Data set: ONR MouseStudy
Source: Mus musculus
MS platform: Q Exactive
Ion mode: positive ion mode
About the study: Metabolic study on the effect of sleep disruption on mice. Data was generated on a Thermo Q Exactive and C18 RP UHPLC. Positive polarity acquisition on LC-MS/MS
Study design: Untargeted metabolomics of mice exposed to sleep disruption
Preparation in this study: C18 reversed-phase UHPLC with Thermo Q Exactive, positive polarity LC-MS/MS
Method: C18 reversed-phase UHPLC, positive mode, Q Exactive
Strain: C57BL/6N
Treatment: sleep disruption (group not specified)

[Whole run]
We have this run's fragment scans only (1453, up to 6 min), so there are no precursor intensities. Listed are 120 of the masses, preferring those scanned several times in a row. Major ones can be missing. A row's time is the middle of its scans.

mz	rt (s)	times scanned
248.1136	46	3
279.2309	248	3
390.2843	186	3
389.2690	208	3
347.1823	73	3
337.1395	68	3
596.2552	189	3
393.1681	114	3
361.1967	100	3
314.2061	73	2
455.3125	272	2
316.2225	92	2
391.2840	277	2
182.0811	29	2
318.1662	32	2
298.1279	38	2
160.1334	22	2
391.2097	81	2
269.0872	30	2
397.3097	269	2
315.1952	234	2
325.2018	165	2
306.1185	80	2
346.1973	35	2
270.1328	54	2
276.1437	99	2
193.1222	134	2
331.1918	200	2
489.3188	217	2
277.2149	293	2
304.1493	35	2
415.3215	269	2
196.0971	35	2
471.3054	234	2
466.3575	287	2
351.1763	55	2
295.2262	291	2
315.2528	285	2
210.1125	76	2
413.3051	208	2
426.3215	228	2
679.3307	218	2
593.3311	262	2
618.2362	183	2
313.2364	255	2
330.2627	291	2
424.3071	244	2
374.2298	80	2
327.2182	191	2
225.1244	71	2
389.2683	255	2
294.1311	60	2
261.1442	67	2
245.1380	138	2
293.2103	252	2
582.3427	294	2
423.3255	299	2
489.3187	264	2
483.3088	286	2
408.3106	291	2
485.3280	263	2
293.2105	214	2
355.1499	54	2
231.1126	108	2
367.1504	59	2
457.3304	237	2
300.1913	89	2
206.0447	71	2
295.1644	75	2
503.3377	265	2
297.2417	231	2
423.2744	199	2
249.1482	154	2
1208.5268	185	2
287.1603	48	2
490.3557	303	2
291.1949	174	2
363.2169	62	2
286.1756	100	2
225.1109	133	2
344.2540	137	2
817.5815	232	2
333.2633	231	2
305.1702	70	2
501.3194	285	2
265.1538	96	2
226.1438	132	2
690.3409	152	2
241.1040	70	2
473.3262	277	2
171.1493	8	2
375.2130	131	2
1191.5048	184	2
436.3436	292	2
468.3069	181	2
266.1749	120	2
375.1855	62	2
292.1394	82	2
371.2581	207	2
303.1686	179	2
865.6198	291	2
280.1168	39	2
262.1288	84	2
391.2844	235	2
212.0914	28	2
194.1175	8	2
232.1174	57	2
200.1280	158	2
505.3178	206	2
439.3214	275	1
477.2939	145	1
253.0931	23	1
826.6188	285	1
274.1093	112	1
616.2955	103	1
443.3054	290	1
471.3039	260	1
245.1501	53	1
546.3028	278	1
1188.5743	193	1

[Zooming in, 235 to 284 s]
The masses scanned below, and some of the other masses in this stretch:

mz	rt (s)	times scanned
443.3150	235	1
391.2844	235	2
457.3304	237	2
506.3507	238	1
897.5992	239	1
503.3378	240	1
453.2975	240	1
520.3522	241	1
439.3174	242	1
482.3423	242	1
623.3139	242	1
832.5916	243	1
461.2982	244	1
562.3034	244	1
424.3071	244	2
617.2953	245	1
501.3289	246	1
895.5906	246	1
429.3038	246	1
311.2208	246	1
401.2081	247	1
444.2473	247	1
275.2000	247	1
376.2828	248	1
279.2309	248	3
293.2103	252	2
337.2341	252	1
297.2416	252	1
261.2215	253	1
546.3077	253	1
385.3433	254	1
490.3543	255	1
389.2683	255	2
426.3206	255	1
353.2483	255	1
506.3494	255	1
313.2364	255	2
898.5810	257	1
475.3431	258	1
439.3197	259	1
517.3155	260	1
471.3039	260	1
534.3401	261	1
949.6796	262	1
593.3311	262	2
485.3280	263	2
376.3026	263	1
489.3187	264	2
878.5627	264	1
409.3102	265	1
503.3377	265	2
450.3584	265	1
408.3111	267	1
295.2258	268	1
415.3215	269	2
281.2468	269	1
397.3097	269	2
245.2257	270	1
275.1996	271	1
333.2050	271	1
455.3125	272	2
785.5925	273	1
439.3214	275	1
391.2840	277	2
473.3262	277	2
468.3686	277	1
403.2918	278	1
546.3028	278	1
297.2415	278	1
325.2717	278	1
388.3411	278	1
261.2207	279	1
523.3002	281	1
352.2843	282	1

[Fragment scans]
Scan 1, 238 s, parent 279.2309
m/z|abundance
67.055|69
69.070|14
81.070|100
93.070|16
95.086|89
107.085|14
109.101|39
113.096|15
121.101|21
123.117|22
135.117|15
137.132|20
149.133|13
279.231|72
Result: Composition C18H31O2+; not identified further. Class: Fatty Acyls.
Annotated peaks: m/z 67.055 C5H7+ | m/z 69.070 C5H9+ | m/z 81.070 C6H9+ loss of C12H22O2 | m/z 93.070 C7H9+ loss of C11H22O2 | m/z 95.086 C7H11+ loss of C11H20O2 | m/z 107.085 C8H11+ loss of C10H20O2 | m/z 109.101 C8H13+ loss of C10H18O2 | m/z 113.096 C7H13O+ loss of C11H18O | m/z 123.117 C9H15+ loss of C9H16O2 | m/z 135.117 C10H15+ loss of C8H16O2 | m/z 137.132 C10H17+ loss of C8H14O2 | m/z 149.133 C11H17+ loss of C7H14O2 | m/z 279.231 precursor

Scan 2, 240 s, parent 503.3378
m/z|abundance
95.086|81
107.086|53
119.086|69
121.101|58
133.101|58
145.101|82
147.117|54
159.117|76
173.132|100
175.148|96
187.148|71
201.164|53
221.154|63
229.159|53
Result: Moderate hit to ilexgeninA, CC1CCC2(C(=O)O)CCC3(C)C(=CCC4C5(C)CCC(O)C(C)(C(=O)O)C5CCC43C)C2C1(C)O; C30H46O6 as [M+H]+. The formula is firmer than the structure.
Annotated peaks: m/z 95.086 C7H11+ | m/z 107.086 C8H11+ | m/z 119.086 C9H11+ | m/z 145.101 C11H13+ | m/z 159.117 C12H15+ | m/z 173.132 C13H17+ | m/z 175.148 C13H19+ | m/z 187.148 C14H19+ | m/z 201.164 C15H21+ | m/z 221.154 C14H21O2+

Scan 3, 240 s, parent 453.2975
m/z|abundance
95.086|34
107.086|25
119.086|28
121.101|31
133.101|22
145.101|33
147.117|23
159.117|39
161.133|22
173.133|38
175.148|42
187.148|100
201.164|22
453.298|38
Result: Composition C29H41O4+; not identified further.
Annotated peaks: m/z 95.086 C7H11+ | m/z 107.086 C8H11+ | m/z 119.086 C9H11+ | m/z 145.101 C11H13+ | m/z 159.117 C12H15+ | m/z 161.133 C12H17+ | m/z 173.133 C13H17+ | m/z 175.148 C13H19+ | m/z 187.148 C14H19+ | m/z 201.164 C15H21+ | m/z 453.298 precursor

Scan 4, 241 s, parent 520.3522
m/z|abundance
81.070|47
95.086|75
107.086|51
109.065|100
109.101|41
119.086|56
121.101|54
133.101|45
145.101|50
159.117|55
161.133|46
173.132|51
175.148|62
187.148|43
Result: By mass alone: 173.132 C13H17+, 161.133 C12H17+, 159.117 C12H15+, 145.101 C11H13+, 119.086 C9H11+, 109.101 C8H13+, 107.086 C8H11+, 95.086 C7H11+, 81.070 C6H9+. Formula candidates: C30H51NO4P+ 0.08.

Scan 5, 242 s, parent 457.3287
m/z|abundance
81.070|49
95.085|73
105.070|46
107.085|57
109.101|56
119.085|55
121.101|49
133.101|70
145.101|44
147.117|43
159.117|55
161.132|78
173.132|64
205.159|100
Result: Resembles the [M+H]+ spectrum of 3-Hydroxy-11-ursen-28,13-olide (CC1CCC23CCC4(C)C5(C)CCC6C(C)(C)C(O)CCC6(C)C5C=CC4(OC2=O)C3C1C, m/z 455.3520); the precursor differs by +O -CH2. 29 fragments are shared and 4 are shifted. Formula C29H44O4, [M+H]+. Treat the relationship as a lead only.
Annotated peaks: m/z 81.070 C6H9+ | m/z 95.085 C7H11+ | m/z 105.070 C8H9+ | m/z 107.085 C8H11+ | m/z 109.101 C8H13+ | m/z 119.085 C9H11+ | m/z 145.101 C11H13+ | m/z 159.117 C12H15+ | m/z 161.132 C12H17+ | m/z 173.132 C13H17+ | m/z 205.159 C14H21O+

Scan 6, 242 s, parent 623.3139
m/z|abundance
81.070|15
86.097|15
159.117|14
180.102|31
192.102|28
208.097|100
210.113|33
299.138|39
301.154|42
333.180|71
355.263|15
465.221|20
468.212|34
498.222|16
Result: By mass alone: 159.117 C12H15+, 86.097 C5H12N+, 81.070 C6H9+.

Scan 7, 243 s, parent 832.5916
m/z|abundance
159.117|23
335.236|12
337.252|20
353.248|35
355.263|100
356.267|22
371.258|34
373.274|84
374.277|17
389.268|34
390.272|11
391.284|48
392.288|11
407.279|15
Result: By mass alone: 159.117 C12H15+.

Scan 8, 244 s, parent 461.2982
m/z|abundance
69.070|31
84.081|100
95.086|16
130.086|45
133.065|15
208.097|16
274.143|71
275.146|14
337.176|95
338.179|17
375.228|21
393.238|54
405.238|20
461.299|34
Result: Ion C26H41N2O5+, likely [M+H]+ of C26H40N2O5; structure open.
Annotated peaks: m/z 69.070 C5H9+ | m/z 84.081 C5H10N+ | m/z 95.086 C7H11+ | m/z 130.086 C6H12NO2+ | m/z 133.065 C9H9O+ | m/z 208.097 C11H14NO3+ | m/z 274.143 C16H20NO3+ loss of C10H21NO2 | m/z 337.176 C17H25N2O5+ loss of C9H16 | m/z 375.228 C21H31N2O4+ loss of C5H10O | m/z 393.238 C21H33N2O5+ loss of C5H8 | m/z 405.238 C22H33N2O5+ loss of C4H8 | m/z 461.299 precursor

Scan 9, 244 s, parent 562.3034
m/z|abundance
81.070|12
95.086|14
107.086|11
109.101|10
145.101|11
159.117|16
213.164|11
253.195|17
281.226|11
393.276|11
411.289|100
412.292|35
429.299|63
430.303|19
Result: Composition C27H48NO9S+; not identified further.

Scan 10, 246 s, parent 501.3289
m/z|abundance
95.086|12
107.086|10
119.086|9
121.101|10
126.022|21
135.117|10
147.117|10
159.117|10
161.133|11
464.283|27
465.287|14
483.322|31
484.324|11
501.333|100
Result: By mass alone: 161.133 C12H17+, 159.117 C12H15+, 135.117 C10H15+, 119.086 C9H11+, 107.086 C8H11+, 95.086 C7H11+. Formula candidates: C29H45N2O5+ 0.11.

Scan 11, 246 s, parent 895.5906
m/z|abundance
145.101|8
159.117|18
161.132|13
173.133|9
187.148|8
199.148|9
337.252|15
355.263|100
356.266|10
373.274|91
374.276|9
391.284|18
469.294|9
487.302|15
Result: By mass alone: 173.133 C13H17+, 161.132 C12H17+, 159.117 C12H15+, 145.101 C11H13+.

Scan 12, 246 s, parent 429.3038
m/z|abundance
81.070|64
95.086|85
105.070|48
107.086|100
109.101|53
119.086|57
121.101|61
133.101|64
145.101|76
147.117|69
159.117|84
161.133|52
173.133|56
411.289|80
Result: By mass alone: 173.133 C13H17+, 161.133 C12H17+, 159.117 C12H15+, 145.101 C11H13+, 119.086 C9H11+, 109.101 C8H13+, 107.086 C8H11+, 105.070 C8H9+, 95.086 C7H11+, 81.070 C6H9+.

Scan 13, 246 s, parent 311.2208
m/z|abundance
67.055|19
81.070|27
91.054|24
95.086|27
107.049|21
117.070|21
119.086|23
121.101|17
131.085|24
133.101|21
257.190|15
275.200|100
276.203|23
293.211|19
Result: Composition C18H31O4+; not identified further.
Annotated peaks: m/z 67.055 C5H7+ | m/z 81.070 C6H9+ | m/z 91.054 C7H7+ | m/z 95.086 C7H11+ | m/z 107.049 C7H7O+ | m/z 117.070 C9H9+ | m/z 119.086 C9H11+ loss of C9H20O4 | m/z 131.085 C10H11+ | m/z 257.190 C18H25O+ loss of 3 H2O | m/z 275.200 C18H27O2+ loss of 2 H2O | m/z 293.211 C18H29O3+ loss of H2O

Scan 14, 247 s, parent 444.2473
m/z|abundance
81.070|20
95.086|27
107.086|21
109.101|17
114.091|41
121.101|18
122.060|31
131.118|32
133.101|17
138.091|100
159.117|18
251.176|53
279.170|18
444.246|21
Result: By mass alone: 159.117 C12H15+, 109.101 C8H13+, 107.086 C8H11+, 95.086 C7H11+, 81.070 C6H9+. Formula candidates: C24H34N3O5+ 0.09.

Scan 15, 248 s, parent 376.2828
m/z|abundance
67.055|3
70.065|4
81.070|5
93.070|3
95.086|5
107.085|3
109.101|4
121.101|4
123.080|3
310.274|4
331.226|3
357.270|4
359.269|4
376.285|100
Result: Ion formula probably C23H38NO3+.
Annotated peaks: m/z 67.055 C5H7+ | m/z 70.065 C4H8N+ | m/z 81.070 C6H9+ | m/z 93.070 C7H9+ | m/z 95.086 C7H11+ | m/z 107.085 C8H11+ | m/z 109.101 C8H13+ | m/z 123.080 C8H11O+ | m/z 310.274 C19H36NO2+ loss of C4H2O | m/z 331.226 C21H31O3+ loss of C2H7N | m/z 376.285 precursor

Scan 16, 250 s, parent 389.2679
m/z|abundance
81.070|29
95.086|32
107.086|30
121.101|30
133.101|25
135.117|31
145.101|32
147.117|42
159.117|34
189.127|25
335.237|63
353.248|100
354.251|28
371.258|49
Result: Composition C24H37O4+; not identified further. Class: Steroids and steroid derivatives.
Annotated peaks: m/z 81.070 C6H9+ | m/z 95.086 C7H11+ | m/z 107.086 C8H11+ | m/z 135.117 C10H15+ | m/z 145.101 C11H13+ | m/z 159.117 C12H15+ | m/z 189.127 C13H17O+ | m/z 335.237 C24H31O+ loss of 3 H2O | m/z 353.248 C24H33O2+ loss of 2 H2O | m/z 371.258 C24H35O3+ loss of H2O

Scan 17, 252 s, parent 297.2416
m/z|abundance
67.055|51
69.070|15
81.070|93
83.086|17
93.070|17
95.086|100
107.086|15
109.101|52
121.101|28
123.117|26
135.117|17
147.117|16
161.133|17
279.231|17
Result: Tentatively the lipid FA 18:1;O2 (C18H34O4, [M+H-H2O]+).
Annotated peaks: m/z 67.055 C5H7+ | m/z 69.070 C5H9+ | m/z 81.070 C6H9+ | m/z 83.086 C6H11+ | m/z 93.070 C7H9+ | m/z 95.086 C7H11+ | m/z 107.086 C8H11+ loss of C10H22O3 | m/z 109.101 C8H13+ loss of C10H20O3 | m/z 123.117 C9H15+ loss of C9H18O3 | m/z 135.117 C10H15+ loss of C8H18O3 | m/z 161.133 C12H17+ | m/z 279.231 C18H31O2+ loss of H2O

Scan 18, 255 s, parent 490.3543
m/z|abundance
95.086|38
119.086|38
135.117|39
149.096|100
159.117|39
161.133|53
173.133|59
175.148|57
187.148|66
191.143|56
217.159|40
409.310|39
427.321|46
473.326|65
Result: Ion C29H48NO5+, likely [M+NH4]+ of C29H44O5; structure open.
Annotated peaks: m/z 95.086 C7H11+ | m/z 119.086 C9H11+ | m/z 135.117 C10H15+ | m/z 149.096 C10H13O+ | m/z 159.117 C12H15+ | m/z 161.133 C12H17+ | m/z 173.133 C13H17+ | m/z 175.148 C13H19+ | m/z 187.148 C14H19+ | m/z 191.143 C13H19O+ | m/z 217.159 C15H21O+ | m/z 409.310 C28H41O2+ | m/z 427.321 C28H43O3+ loss of CH5NO2 | m/z 473.326 C29H45O5+ loss of NH3

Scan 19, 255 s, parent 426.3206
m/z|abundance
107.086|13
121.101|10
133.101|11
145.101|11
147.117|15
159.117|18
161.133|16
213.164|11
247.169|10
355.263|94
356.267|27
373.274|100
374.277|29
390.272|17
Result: Formula C24H40O5, ion [M+NH4]+. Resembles cholic acid (CC(CCC(=O)O)C1CCC2C3C(O)CC4CC(O)CCC4(C)C3CC(O)C12C) but not peak for peak; possibly an isomer.
Annotated peaks: m/z 107.086 C8H11+ | m/z 145.101 C11H13+ | m/z 159.117 C12H15+ | m/z 161.133 C12H17+ | m/z 213.164 C16H21+ | m/z 355.263 C24H35O2+ | m/z 373.274 C24H37O3+ loss of 2 H2O + NH3

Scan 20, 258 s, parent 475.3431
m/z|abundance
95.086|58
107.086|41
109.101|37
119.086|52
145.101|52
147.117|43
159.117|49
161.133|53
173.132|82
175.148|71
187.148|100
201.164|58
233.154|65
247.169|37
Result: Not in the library, but it fragments like ilexgeninA (CC1CCC2(C(=O)O)CCC3(C)C(=CCC4C5(C)CCC(O)C(C)(C(=O)O)C5CCC43C)C2C1(C)O) offset by -27.9949 = -CO. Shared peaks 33, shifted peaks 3. That gives C29H46O5 ([M+H]+). The link is tentative.
Annotated peaks: m/z 95.086 C7H11+ | m/z 107.086 C8H11+ | m/z 109.101 C8H13+ | m/z 119.086 C9H11+ | m/z 145.101 C11H13+ | m/z 159.117 C12H15+ | m/z 161.133 C12H17+ | m/z 173.132 C13H17+ | m/z 175.148 C13H19+ | m/z 187.148 C14H19+ | m/z 201.164 C15H21+ | m/z 247.169 C16H23O2+

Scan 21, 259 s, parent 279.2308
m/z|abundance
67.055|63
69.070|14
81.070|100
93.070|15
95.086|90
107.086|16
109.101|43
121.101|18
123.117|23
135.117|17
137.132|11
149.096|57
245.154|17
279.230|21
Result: Elutes with scan 17, and together they fit one molecule, C18H34O4, as [M+H-H2O]+ there and [M+H-2H2O]+ here. That would make the ion C18H31O2+.
Annotated peaks: m/z 67.055 C5H7+ | m/z 69.070 C5H9+ | m/z 81.070 C6H9+ loss of C12H22O2 | m/z 93.070 C7H9+ loss of C11H22O2 | m/z 95.086 C7H11+ loss of C11H20O2 | m/z 107.086 C8H11+ loss of C10H20O2 | m/z 109.101 C8H13+ loss of C10H18O2 | m/z 123.117 C9H15+ loss of C9H16O2 | m/z 135.117 C10H15+ loss of C8H16O2 | m/z 137.132 C10H17+ loss of C8H14O2 | m/z 149.096 C10H13O+ loss of C8H18O | m/z 279.230 precursor

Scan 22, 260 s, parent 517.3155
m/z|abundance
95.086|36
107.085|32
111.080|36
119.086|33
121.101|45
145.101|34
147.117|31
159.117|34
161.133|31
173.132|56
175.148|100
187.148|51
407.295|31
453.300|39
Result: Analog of ilexgeninA (CC1CCC2(C(=O)O)CCC3(C)C(=CCC4C5(C)CCC(O)C(C)(C(=O)O)C5CCC43C)C2C1(C)O); mass difference +13.9793, +O -H2. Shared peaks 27, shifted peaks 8. That gives C30H44O7 ([M+H]+). Probably CH2 oxidized to a carbonyl; the site is not known. The link is tentative.
Annotated peaks: m/z 95.086 C7H11+ | m/z 107.085 C8H11+ | m/z 119.086 C9H11+ | m/z 145.101 C11H13+ | m/z 159.117 C12H15+ | m/z 161.133 C12H17+ | m/z 173.132 C13H17+ | m/z 175.148 C13H19+ | m/z 187.148 C14H19+ | m/z 407.295 C28H39O2+ loss of C2H6O5 | m/z 453.300 C29H41O4+ loss of CH2O2 + H2O

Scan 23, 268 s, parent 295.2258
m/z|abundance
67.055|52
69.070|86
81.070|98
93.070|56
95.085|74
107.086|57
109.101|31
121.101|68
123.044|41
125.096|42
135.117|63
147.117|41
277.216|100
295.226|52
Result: Composition C18H31O3+; not identified further.
Annotated peaks: m/z 67.055 C5H7+ | m/z 69.070 C5H9+ | m/z 81.070 C6H9+ | m/z 93.070 C7H9+ | m/z 95.085 C7H11+ | m/z 107.086 C8H11+ loss of C10H20O3 | m/z 109.101 C8H13+ loss of C10H18O3 | m/z 123.044 C7H7O2+ loss of C11H24O | m/z 125.096 C8H13O+ loss of C10H18O2 | m/z 135.117 C10H15+ loss of C8H16O3 | m/z 277.216 C18H29O2+ loss of H2O | m/z 295.226 precursor

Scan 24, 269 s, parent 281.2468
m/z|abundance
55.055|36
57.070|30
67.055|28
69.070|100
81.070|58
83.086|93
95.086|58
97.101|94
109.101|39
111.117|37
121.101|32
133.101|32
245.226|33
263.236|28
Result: Composition C18H33O2+; not identified further.
Annotated peaks: m/z 55.055 C4H7+ | m/z 57.070 C4H9+ | m/z 67.055 C5H7+ | m/z 69.070 C5H9+ | m/z 81.070 C6H9+ | m/z 83.086 C6H11+ loss of C12H22O2 | m/z 95.086 C7H11+ loss of C11H22O2 | m/z 97.101 C7H13+ loss of C11H20O2 | m/z 109.101 C8H13+ loss of C10H20O2 | m/z 111.117 C8H15+ loss of C10H18O2 | m/z 245.226 C18H29+ loss of 2 H2O | m/z 263.236 C18H31O+ loss of H2O

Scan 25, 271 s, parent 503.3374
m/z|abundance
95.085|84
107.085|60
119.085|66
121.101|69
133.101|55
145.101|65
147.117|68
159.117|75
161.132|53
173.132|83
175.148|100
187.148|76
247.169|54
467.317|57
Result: Formula C30H46O6, ion [M+H]+. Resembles ilexgeninA (CC1CCC2(C(=O)O)CCC3(C)C(=CCC4C5(C)CCC(O)C(C)(C(=O)O)C5CCC43C)C2C1(C)O) but not peak for peak; possibly an isomer.
Annotated peaks: m/z 95.085 C7H11+ | m/z 107.085 C8H11+ | m/z 119.085 C9H11+ | m/z 145.101 C11H13+ | m/z 159.117 C12H15+ | m/z 161.132 C12H17+ | m/z 173.132 C13H17+ | m/z 175.148 C13H19+ | m/z 187.148 C14H19+ | m/z 247.169 C16H23O2+ | m/z 467.317 C30H43O4+ loss of 2 H2O

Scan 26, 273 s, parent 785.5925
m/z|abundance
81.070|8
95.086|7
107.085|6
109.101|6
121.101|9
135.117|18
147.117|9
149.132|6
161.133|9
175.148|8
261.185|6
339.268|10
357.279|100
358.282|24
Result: Composition C48H81O8+; not identified further.
Annotated peaks: m/z 81.070 C6H9+ | m/z 95.086 C7H11+ | m/z 107.085 C8H11+ | m/z 109.101 C8H13+ | m/z 135.117 C10H15+ | m/z 149.132 C11H17+ | m/z 161.133 C12H17+ | m/z 175.148 C13H19+ | m/z 261.185 C17H25O2+ | m/z 339.268 C24H35O+ | m/z 357.279 C24H37O2+

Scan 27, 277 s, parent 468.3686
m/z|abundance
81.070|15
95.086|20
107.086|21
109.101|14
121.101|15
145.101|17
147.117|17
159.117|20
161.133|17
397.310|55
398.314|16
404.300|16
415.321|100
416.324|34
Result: Likely trihydroxycholestanoic acid, CC(CCCC(C)C1CCC2C3C(O)CC4CC(O)CCC4(C)C3CC(O)C12C)C(=O)O (C27H46O5, [M+NH4]+).
Annotated peaks: m/z 81.070 C6H9+ | m/z 95.086 C7H11+ | m/z 107.086 C8H11+ | m/z 109.101 C8H13+ | m/z 145.101 C11H13+ | m/z 159.117 C12H15+ | m/z 161.133 C12H17+ | m/z 397.310 C27H41O2+ | m/z 415.321 C27H43O3+ loss of 2 H2O + NH3
Ranked candidates for C27H46O5 [M+NH4]+: trihydroxycholestanoic acid, CC(CCCC(C)C1CCC2C3C(O)CC4CC(O)CCC4(C)C3CC(O)C12C)C(=O)O: 75% | CC(CCCC(C)C1CC(O)C2C3C(O)CC4CC(O)CCC4(C)C3CCC12C)C(=O)O: 3% | other: 22%

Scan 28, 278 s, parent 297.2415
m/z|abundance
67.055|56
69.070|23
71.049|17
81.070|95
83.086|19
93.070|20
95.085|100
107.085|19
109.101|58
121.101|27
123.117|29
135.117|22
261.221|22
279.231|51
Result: Composition C18H33O3+; not identified further.
Annotated peaks: m/z 67.055 C5H7+ | m/z 69.070 C5H9+ | m/z 71.049 C4H7O+ | m/z 81.070 C6H9+ | m/z 83.086 C6H11+ | m/z 93.070 C7H9+ | m/z 95.085 C7H11+ | m/z 107.085 C8H11+ loss of C10H22O3 | m/z 109.101 C8H13+ loss of C10H20O3 | m/z 123.117 C9H15+ loss of C9H18O3 | m/z 135.117 C10H15+ loss of C8H18O3 | m/z 261.221 C18H29O+ loss of 2 H2O | m/z 279.231 C18H31O2+ loss of H2O

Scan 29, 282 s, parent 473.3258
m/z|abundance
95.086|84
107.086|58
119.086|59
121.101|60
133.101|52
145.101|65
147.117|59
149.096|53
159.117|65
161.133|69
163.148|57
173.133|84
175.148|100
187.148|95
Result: Comes out with scan 27, and together they fit one molecule, C27H46O5, as [M+NH4]+ there and [M+Na]+ here. Without that clue: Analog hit: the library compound | C=C(C)C1CCC2(C(=O)O)CCC3(C)C(CCC4C5(C)CCC(=O)C(C)(C)C5C(O)CC43C)C12 | [M+H]+ | delta +1.9793 | +O -CH2. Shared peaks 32, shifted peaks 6. So [M+H]+ of C29H44O5. Treat the relationship as a lead only.
Annotated peaks: m/z 95.086 C7H11+ | m/z 107.086 C8H11+ | m/z 119.086 C9H11+ | m/z 145.101 C11H13+ | m/z 149.096 C10H13O+ | m/z 159.117 C12H15+ | m/z 161.133 C12H17+ | m/z 163.148 C12H19+ | m/z 173.133 C13H17+ | m/z 175.148 C13H19+ | m/z 187.148 C14H19+

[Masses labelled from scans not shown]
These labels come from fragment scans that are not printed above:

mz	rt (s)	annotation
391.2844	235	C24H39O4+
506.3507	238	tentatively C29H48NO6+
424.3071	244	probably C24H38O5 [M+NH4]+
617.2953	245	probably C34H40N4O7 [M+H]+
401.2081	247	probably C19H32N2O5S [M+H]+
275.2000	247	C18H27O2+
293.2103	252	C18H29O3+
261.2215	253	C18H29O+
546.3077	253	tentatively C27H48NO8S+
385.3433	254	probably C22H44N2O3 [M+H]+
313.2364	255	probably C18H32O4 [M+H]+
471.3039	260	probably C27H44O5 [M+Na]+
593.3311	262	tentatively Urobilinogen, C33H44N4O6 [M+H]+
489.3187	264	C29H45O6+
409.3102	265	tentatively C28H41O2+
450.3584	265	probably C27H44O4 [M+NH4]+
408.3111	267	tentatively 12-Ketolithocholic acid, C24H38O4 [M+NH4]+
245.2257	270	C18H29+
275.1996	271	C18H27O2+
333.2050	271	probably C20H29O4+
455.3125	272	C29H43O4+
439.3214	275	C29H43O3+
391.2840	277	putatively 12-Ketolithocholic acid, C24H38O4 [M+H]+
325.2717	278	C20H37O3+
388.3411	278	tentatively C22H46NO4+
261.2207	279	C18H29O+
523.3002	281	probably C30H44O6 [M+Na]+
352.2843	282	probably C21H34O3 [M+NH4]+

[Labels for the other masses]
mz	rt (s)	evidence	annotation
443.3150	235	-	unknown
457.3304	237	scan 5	probably C29H44O4 [M+H]+
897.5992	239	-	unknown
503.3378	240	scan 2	tentatively ilexgeninA or an isomer, C30H46O6 [M+H]+
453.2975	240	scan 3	C29H41O4+
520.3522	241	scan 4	unknown
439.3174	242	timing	probably [M+H-H2O]+ of the molecule that gives 457.3304 (C29H44O4)
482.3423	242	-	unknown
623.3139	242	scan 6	unknown
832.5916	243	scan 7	unknown
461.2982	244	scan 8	probably C26H40N2O5 [M+H]+
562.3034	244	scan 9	probably C27H48NO9S+
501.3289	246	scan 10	unknown
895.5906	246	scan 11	unknown
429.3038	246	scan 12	unknown
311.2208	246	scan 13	C18H31O4+
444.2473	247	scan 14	unknown
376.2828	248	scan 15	tentatively C23H38NO3+
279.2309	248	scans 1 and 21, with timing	probably [M+H-2H2O]+ of the molecule that gives 297.2416 (tentatively FA 18:1;O2)
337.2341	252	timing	probably [M+Na]+ of the molecule that gives 297.2416 (tentatively FA 18:1;O2)
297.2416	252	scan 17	tentatively FA 18:1;O2, C18H34O4 [M+H-H2O]+
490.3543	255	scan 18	probably C29H44O5 [M+NH4]+
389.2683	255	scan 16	C24H37O4+
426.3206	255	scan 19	tentatively cholic acid or an isomer, C24H40O5 [M+NH4]+
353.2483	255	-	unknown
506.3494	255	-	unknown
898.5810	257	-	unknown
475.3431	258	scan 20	probably C29H46O5 [M+H]+
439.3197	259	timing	probably [M+H-2H2O]+ of the molecule that gives 475.3431 (C29H46O5)
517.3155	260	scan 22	probably C30H44O7 [M+H]+
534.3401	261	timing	probably [M+NH4]+ of the molecule that gives 517.3155 (C30H44O7)
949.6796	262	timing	probably [2M+H]+ of the molecule that gives 475.3431 (C29H46O5)
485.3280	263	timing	probably [M+H-H2O]+ of the molecule that gives 503.3377 (tentatively ilexgeninA or an isomer)
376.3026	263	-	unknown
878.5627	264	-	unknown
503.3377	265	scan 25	tentatively ilexgeninA or an isomer, C30H46O6 [M+H]+
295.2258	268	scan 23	C18H31O3+
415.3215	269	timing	probably [M+H-H2O]+ of the molecule that gives 450.3584 (C27H44O4)
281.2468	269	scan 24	C18H33O2+
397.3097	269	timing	probably [M+H-2H2O]+ of the molecule that gives 450.3584 (C27H44O4)
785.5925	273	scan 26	C48H81O8+
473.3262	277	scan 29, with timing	probably C29H44O5 [M+H]+, though it may just be [M+Na]+ of the molecule that gives 468.3686 (likely trihydroxycholestanoic acid)
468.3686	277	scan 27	likely trihydroxycholestanoic acid, C27H46O5 [M+NH4]+
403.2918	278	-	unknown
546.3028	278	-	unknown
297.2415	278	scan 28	C18H33O3+

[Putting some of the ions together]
- At 237 s, 2 masses probably come from one molecule, C29H44O4: 457.3304 [M+H]+ and 439.3174 [M+H-H2O]+.
- At 252 s, 3 masses probably come from one molecule, tentatively FA 18:1;O2 (C18H34O4): 297.2416 [M+H-H2O]+, 337.2341 [M+Na]+ and 279.2309 [M+H-2H2O]+.
- At 258 s, 3 masses probably come from one molecule, C29H46O5: 475.3431 [M+H]+, 439.3197 [M+H-2H2O]+ and 949.6796 [2M+H]+.
- At 260 s, 2 masses probably come from one molecule, C30H44O7: 517.3155 [M+H]+ and 534.3401 [M+NH4]+.
- At 265 s, 2 masses probably come from one molecule, tentatively ilexgeninA or an isomer (C30H46O6): 503.3377 [M+H]+ and 485.3280 [M+H-H2O]+.
- At 265 s, 3 masses probably come from one molecule, C27H44O4: 450.3584 [M+NH4]+, 415.3215 [M+H-H2O]+ and 397.3097 [M+H-2H2O]+.